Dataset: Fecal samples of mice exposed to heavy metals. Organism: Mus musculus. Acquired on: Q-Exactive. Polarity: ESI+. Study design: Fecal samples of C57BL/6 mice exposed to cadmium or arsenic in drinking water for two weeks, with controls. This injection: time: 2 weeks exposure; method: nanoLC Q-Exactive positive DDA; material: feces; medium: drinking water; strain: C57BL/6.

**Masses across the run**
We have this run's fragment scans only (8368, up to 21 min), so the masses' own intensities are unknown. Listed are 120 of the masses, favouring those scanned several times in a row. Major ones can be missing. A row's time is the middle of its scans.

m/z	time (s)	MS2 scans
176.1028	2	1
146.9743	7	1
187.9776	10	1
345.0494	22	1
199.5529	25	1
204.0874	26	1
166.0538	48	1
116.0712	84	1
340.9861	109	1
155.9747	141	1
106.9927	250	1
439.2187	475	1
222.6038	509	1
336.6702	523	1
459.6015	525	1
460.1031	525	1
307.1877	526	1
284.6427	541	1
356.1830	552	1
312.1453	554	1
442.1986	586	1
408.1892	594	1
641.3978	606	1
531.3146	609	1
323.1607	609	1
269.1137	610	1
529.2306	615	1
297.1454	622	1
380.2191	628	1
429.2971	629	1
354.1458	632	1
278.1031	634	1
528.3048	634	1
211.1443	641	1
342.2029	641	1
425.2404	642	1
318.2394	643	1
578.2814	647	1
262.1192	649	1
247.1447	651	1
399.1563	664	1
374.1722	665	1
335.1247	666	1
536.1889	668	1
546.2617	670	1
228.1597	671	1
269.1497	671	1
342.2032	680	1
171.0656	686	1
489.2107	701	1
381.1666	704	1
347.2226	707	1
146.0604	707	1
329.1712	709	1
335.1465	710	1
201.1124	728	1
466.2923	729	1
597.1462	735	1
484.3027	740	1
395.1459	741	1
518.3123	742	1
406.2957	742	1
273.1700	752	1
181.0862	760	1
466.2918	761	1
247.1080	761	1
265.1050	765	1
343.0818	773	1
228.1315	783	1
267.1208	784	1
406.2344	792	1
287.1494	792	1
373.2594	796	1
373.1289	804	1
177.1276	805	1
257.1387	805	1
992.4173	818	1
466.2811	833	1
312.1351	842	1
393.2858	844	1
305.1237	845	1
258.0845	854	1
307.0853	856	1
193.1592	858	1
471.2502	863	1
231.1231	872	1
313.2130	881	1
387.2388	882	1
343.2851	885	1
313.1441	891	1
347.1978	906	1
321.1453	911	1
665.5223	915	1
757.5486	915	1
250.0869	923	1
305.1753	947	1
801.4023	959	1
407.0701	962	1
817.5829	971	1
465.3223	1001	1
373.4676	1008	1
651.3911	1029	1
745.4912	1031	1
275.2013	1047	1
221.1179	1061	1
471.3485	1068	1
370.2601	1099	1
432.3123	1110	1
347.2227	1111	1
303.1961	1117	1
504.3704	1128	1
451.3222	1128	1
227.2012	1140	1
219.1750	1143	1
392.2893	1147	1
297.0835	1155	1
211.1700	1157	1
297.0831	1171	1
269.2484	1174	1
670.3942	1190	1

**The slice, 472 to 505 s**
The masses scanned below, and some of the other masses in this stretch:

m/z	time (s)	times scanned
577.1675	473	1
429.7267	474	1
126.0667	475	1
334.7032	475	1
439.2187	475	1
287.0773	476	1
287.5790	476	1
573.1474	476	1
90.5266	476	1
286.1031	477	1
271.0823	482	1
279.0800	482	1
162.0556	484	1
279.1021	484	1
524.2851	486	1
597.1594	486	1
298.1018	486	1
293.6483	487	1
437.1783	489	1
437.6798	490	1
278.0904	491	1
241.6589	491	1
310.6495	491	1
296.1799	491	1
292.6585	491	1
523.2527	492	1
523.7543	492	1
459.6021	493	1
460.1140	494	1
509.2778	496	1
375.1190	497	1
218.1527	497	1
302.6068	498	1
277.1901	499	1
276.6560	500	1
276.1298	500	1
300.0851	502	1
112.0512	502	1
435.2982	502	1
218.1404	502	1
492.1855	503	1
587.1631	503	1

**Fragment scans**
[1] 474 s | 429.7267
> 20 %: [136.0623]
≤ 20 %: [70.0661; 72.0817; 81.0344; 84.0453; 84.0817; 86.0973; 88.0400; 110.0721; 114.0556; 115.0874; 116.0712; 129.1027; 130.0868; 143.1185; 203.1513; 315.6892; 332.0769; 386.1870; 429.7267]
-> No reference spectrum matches. No formula scored well. By mass alone: 116.0712 C5H10NO2+, 84.0817 C5H10N+, 81.0344 C5H5O+, 72.0817 C4H10N+, 70.0661 C4H8N+.

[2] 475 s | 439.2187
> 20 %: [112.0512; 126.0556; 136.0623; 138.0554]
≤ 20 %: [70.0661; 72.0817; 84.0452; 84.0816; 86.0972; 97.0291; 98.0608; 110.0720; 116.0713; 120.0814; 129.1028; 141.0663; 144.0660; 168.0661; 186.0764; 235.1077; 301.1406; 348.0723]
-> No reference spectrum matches. No formula scored well. By mass alone: 144.0660 C6H10NO3+, 126.0556 C6H8NO2+, 116.0713 C5H10NO2+, 112.0512 C4H6N3O+, 110.0720 C5H8N3+, 97.0291 C5H5O2+, 84.0816 C5H10N+, 84.0452 C4H6NO+, 70.0661 C4H8N+. Often a marker: 84.0816 (lysine or pipecolate immonium); isomers are possible.

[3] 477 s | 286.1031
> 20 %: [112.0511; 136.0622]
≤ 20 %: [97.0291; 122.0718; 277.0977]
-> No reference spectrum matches. No formula scored well. By mass alone: 112.0511 C4H6N3O+, 97.0291 C5H5O2+.

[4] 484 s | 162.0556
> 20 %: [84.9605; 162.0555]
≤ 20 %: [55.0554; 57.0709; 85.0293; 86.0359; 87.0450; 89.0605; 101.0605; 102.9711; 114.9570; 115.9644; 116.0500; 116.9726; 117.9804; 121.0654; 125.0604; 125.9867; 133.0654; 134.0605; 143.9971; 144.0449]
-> Ion C9H8NO2+, likely [M+H]+ of C9H7NO2; structure open.

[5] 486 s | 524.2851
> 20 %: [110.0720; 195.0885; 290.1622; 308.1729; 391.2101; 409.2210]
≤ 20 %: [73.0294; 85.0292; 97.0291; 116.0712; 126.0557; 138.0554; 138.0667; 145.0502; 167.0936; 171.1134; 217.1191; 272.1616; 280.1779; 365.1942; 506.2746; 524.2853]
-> Ion formula probably C23H38N7O7+. Estimated probability 0.59.
Candidates for C23H37N7O7 [M+H]+, with the chance of each:
- CCC(C)C(NC(=O)C(Cc1cnc[nH]1)NC(=O)CN)C(=O)NC(C(=O)N1CCCC1C(=O)O)C(C)O (in silico), p=0.05
- CC(C)CC(NC(=O)C(Cc1cnc[nH]1)NC(=O)CN)C(=O)NC(C(=O)N1CCCC1C(=O)O)C(C)O (in silico), p=0.04
- CCC(C)C(N)C(=O)NCC(=O)NC(Cc1cnc[nH]1)C(=O)NC(C(=O)N1CCCC1C(=O)O)C(C)O (in silico), p=0.03
- not listed, p=0.88
Annotated peaks:
- 73.0294 = C3H5O2+
- 85.0292 = C4H5O2+
- 97.0291 = C5H5O2+
- 110.0720 = C5H8N3+
- 116.0712 = C5H10NO2+
- 126.0557 = C6H8NO2+
- 138.0554 = C7H8NO2+
- 138.0667 = C6H8N3O+
- 145.0502 = C6H9O4+
- 167.0936 = C7H11N4O+
- 171.1134 = C8H15N2O2+
- 195.0885 = C8H11N4O2+
- 217.1191 = C9H17N2O4+
- 272.1616 = C12H22N3O4+
- 365.1942 = C16H25N6O4+
- 391.2101 = C18H27N6O4+
- 409.2210 = C18H29N6O5+
- 506.2746 = C23H36N7O6+
- 524.2853 = C23H38N7O7+ (precursor)

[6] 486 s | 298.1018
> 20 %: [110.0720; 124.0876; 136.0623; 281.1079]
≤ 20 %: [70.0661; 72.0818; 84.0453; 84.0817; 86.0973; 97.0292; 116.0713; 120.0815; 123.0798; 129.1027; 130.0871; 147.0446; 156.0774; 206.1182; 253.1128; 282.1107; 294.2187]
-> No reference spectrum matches. No formula scored well. By mass alone: 156.0774 C6H10N3O2+, 124.0876 C6H10N3+, 120.0815 C8H10N+, 116.0713 C5H10NO2+, 110.0720 C5H8N3+, 97.0292 C5H5O2+, 86.0973 C5H12N+, 84.0817 C5H10N+, 72.0818 C4H10N+, 70.0661 C4H8N+. Often a marker: 110.0720 (histidine immonium); isomers are possible.

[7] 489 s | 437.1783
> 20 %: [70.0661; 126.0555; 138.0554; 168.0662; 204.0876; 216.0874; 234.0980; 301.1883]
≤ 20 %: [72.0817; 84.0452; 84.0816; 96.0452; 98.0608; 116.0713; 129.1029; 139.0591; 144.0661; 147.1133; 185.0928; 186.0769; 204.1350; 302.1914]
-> [M+H]+ of C17H28N2O11; a weak lead is (NAG)(anMUR)-None, CC(=O)NC1C(OC2C3COC(O3)C(N)C2OC(C)C(=O)O)OC(CO)C(O)C1O or something close to it. Estimated probability 0.59. Likely class: Organooxygen compounds.
Candidates for C17H28N2O11 [M+H]+, with the chance of each:
- (NAG)(anMUR)-None, CC(=O)NC1C(OC2C3COC(O3)C(N)C2OC(C)C(=O)O)OC(CO)C(O)C1O, p=0.13
- not listed, p=0.87
Annotated peaks:
- 70.0661 = C4H8N+
- 72.0817 = C4H10N+
- 84.0452 = C4H6NO+
- 84.0816 = C5H10N+
- 96.0452 = C5H6NO+
- 98.0608 = C5H8NO+
- 116.0713 = C5H10NO2+
- 126.0555 = C6H8NO2+
- 129.1029 = C6H13N2O+
- 138.0554 = C7H8NO2+
- 144.0661 = C6H10NO3+
- 147.1133 = C6H15N2O2+
- 168.0662 = C8H10NO3+
- 185.0928 = C8H13N2O3+
- 186.0769 = C8H12NO4+
- 204.0876 = C8H14NO5+
- 216.0874 = C9H14NO5+
- 234.0980 = C9H16NO6+

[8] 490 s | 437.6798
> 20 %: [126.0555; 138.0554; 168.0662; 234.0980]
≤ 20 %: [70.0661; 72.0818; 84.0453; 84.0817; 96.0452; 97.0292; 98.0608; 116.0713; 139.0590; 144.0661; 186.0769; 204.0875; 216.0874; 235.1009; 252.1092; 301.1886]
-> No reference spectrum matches. No formula scored well. By mass alone: 144.0661 C6H10NO3+, 126.0555 C6H8NO2+, 98.0608 C5H8NO+, 96.0452 C5H6NO+, 84.0453 C4H6NO+, 70.0661 C4H8N+.

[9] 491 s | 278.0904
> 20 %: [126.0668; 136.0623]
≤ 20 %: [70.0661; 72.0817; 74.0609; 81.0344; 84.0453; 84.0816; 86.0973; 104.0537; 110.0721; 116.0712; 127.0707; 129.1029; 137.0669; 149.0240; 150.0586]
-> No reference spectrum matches. No formula scored well. By mass alone: 126.0668 C5H8N3O+, 116.0712 C5H10NO2+, 86.0973 C5H12N+, 84.0816 C5H10N+, 81.0344 C5H5O+, 72.0817 C4H10N+, 70.0661 C4H8N+.

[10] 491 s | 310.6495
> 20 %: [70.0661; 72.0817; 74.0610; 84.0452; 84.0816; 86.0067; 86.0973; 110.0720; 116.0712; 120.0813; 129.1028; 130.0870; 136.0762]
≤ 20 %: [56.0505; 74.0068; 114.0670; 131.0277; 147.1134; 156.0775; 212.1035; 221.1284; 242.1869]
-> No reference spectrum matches. No formula scored well. By mass alone: 110.0720 C5H8N3+, 86.0973 C5H12N+, 84.0816 C5H10N+, 84.0452 C4H6NO+, 74.0610 C3H8NO+, 72.0817 C4H10N+, 70.0661 C4H8N+, 56.0505 C3H6N+. Often a marker: 110.0720 (histidine immonium), 86.0973 (leucine or isoleucine immonium), 84.0816 (lysine or pipecolate immonium); isomers are possible.

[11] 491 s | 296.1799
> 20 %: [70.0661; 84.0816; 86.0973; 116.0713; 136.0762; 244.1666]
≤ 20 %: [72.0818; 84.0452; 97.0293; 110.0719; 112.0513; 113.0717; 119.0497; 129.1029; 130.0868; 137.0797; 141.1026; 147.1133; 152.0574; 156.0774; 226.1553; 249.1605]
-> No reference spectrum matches. No formula scored well. By mass alone: 129.1029 C6H13N2O+, 113.0717 C5H9N2O+, 112.0513 C4H6N3O+, 110.0719 C5H8N3+, 86.0973 C5H12N+, 84.0816 C5H10N+, 84.0452 C4H6NO+, 72.0818 C4H10N+, 70.0661 C4H8N+. Often a marker: 86.0973 (leucine or isoleucine immonium), 84.0816 (lysine or pipecolate immonium), 70.0661 (proline immonium); isomers are possible.

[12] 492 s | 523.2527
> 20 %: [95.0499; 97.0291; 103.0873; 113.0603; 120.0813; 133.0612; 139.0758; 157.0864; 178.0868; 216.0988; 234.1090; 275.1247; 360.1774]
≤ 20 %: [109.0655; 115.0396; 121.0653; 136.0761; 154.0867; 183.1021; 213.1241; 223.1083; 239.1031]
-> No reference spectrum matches. No formula scored well. By mass alone: 121.0653 C8H9O+, 120.0813 C8H10N+, 115.0396 C5H7O3+, 113.0603 C6H9O2+, 109.0655 C7H9O+, 103.0873 C4H11N2O+, 97.0291 C5H5O2+, 95.0499 C6H7O+. Often a marker: 120.0813 (phenylalanine immonium); isomers are possible.

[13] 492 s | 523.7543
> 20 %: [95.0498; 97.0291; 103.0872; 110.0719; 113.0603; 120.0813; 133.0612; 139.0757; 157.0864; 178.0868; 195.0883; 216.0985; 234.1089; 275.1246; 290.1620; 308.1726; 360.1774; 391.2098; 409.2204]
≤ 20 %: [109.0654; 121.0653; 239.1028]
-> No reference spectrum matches. No formula scored well. By mass alone: 120.0813 C8H10N+, 113.0603 C6H9O2+, 110.0719 C5H8N3+, 109.0654 C7H9O+, 103.0872 C4H11N2O+, 97.0291 C5H5O2+, 95.0498 C6H7O+. Often a marker: 120.0813 (phenylalanine immonium), 110.0719 (histidine immonium); isomers are possible.

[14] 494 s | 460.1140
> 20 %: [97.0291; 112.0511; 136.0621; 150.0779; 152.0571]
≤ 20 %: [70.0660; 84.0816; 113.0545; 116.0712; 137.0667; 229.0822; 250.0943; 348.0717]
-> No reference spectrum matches. No formula scored well. By mass alone: 112.0511 C4H6N3O+, 97.0291 C5H5O2+.

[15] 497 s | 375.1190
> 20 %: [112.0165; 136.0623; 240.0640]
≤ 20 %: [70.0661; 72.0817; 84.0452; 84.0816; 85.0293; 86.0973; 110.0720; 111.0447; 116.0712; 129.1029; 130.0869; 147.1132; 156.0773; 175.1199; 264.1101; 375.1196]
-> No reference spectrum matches. No formula scored well. By mass alone: 116.0712 C5H10NO2+, 84.0816 C5H10N+, 72.0817 C4H10N+, 70.0661 C4H8N+.

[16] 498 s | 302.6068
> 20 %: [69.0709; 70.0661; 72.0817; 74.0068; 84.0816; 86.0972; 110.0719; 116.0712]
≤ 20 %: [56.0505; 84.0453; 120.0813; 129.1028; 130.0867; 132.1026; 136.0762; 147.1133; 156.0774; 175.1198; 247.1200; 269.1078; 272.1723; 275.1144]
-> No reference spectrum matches. No formula scored well. By mass alone: 86.0972 C5H12N+, 84.0816 C5H10N+, 84.0453 C4H6NO+, 72.0817 C4H10N+, 70.0661 C4H8N+, 69.0709 C5H9+, 56.0505 C3H6N+. Often a marker: 86.0972 (leucine or isoleucine immonium), 84.0816 (lysine or pipecolate immonium), 70.0661 (proline immonium); isomers are possible.

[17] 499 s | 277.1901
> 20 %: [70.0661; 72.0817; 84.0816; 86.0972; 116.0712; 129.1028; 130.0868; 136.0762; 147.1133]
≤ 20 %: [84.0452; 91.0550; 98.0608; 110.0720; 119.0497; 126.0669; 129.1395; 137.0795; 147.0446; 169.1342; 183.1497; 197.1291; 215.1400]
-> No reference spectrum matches. No formula scored well. By mass alone: 147.1133 C6H15N2O2+, 130.0868 C6H12NO2+, 129.1395 C7H17N2+, 116.0712 C5H10NO2+, 98.0608 C5H8NO+, 91.0550 C7H7+, 86.0972 C5H12N+, 84.0816 C5H10N+, 84.0452 C4H6NO+, 72.0817 C4H10N+, 70.0661 C4H8N+. Often a marker: 86.0972 (leucine or isoleucine immonium), 84.0816 (lysine or pipecolate immonium), 70.0661 (proline immonium); isomers are possible.

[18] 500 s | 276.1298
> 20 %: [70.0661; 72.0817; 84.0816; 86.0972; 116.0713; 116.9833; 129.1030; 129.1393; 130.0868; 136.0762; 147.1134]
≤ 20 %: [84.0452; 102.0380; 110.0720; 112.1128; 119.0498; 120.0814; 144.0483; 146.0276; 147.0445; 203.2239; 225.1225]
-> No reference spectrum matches. No formula scored well. By mass alone: 147.1134 C6H15N2O2+, 110.0720 C5H8N3+, 72.0817 C4H10N+, 70.0661 C4H8N+. Often a marker: 110.0720 (histidine immonium), 70.0661 (proline immonium); isomers are possible.

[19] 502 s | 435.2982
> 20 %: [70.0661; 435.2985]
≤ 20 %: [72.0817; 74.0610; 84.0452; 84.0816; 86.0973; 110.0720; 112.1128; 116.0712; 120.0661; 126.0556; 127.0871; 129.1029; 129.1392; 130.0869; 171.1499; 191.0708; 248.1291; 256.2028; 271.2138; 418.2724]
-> Formula C23H38N4O4 ([M+H]+), rings plus double bonds: 7. No structure assigned.
Annotated peaks:
- 70.0661 = C4H8N+
- 72.0817 = C4H10N+
- 74.0610 = C3H8NO+
- 84.0452 = C4H6NO+
- 84.0816 = C5H10N+
- 86.0973 = C5H12N+
- 110.0720 = C5H8N3+
- 112.1128 = C7H14N+
- 116.0712 = C5H10NO2+
- 120.0661 = C4H10NO3+
- 126.0556 = C6H8NO2+
- 127.0871 = C6H11N2O+
- 129.1029 = C6H13N2O+
- 129.1392 = C7H17N2+
- 130.0869 = C6H12NO2+
- 171.1499 = C9H19N2O+
- 191.0708 = C11H11O3+
- 248.1291 = C14H18NO3+
- 256.2028 = C13H26N3O2+
- 271.2138 = C13H27N4O2+
- 418.2724 = C23H36N3O4+
- 435.2985 = C23H39N4O4+ (precursor)

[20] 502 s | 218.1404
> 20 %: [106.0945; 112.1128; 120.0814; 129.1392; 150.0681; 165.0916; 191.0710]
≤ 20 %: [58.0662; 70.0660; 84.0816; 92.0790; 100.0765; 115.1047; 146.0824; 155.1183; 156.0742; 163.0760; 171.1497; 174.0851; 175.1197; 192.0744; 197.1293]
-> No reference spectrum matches. No formula scored well. By mass alone: 146.0824 C6H12NO3+, 112.1128 C7H14N+, 100.0765 C5H10NO+, 84.0816 C5H10N+, 70.0660 C4H8N+, 58.0662 C3H8N+.

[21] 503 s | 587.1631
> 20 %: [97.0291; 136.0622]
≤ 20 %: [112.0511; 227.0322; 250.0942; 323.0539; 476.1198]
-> Ion formula probably C20H28N8O11P+. Estimated probability 0.61.
Annotated peaks:
- 97.0291 = C5H5O2+
- 112.0511 = C4H6N3O+

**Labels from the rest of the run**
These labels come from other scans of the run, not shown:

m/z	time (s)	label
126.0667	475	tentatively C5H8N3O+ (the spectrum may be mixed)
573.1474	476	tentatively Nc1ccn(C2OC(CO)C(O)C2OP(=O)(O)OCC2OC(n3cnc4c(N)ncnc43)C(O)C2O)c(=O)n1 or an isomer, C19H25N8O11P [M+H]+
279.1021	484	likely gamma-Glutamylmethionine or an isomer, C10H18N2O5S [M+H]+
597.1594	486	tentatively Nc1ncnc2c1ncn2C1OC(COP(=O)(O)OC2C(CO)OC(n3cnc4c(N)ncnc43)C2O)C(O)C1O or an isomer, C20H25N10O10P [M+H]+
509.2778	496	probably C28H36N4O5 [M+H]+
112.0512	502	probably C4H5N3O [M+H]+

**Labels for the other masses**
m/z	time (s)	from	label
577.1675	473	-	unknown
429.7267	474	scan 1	unknown
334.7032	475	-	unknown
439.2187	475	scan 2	unknown
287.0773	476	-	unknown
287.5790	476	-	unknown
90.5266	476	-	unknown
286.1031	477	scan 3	unknown
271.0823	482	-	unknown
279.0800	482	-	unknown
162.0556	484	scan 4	probably C9H7NO2 [M+H]+
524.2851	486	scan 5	tentatively C23H38N7O7+
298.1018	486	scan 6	unknown
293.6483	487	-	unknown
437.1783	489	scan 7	tentatively (NAG)(anMUR)-None or an isomer, C17H28N2O11 [M+H]+
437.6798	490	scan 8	unknown
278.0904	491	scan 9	unknown
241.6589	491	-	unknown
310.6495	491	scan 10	unknown
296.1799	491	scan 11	unknown
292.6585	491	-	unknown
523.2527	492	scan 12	unknown
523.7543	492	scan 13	unknown
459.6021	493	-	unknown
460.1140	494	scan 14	unknown
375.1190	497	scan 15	unknown
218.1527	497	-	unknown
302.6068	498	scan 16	unknown
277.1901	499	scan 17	unknown
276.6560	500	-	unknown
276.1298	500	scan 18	unknown
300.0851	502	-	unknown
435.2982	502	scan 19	probably C23H38N4O4 [M+H]+
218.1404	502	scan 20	unknown
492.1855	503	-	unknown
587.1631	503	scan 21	tentatively C20H28N8O11P+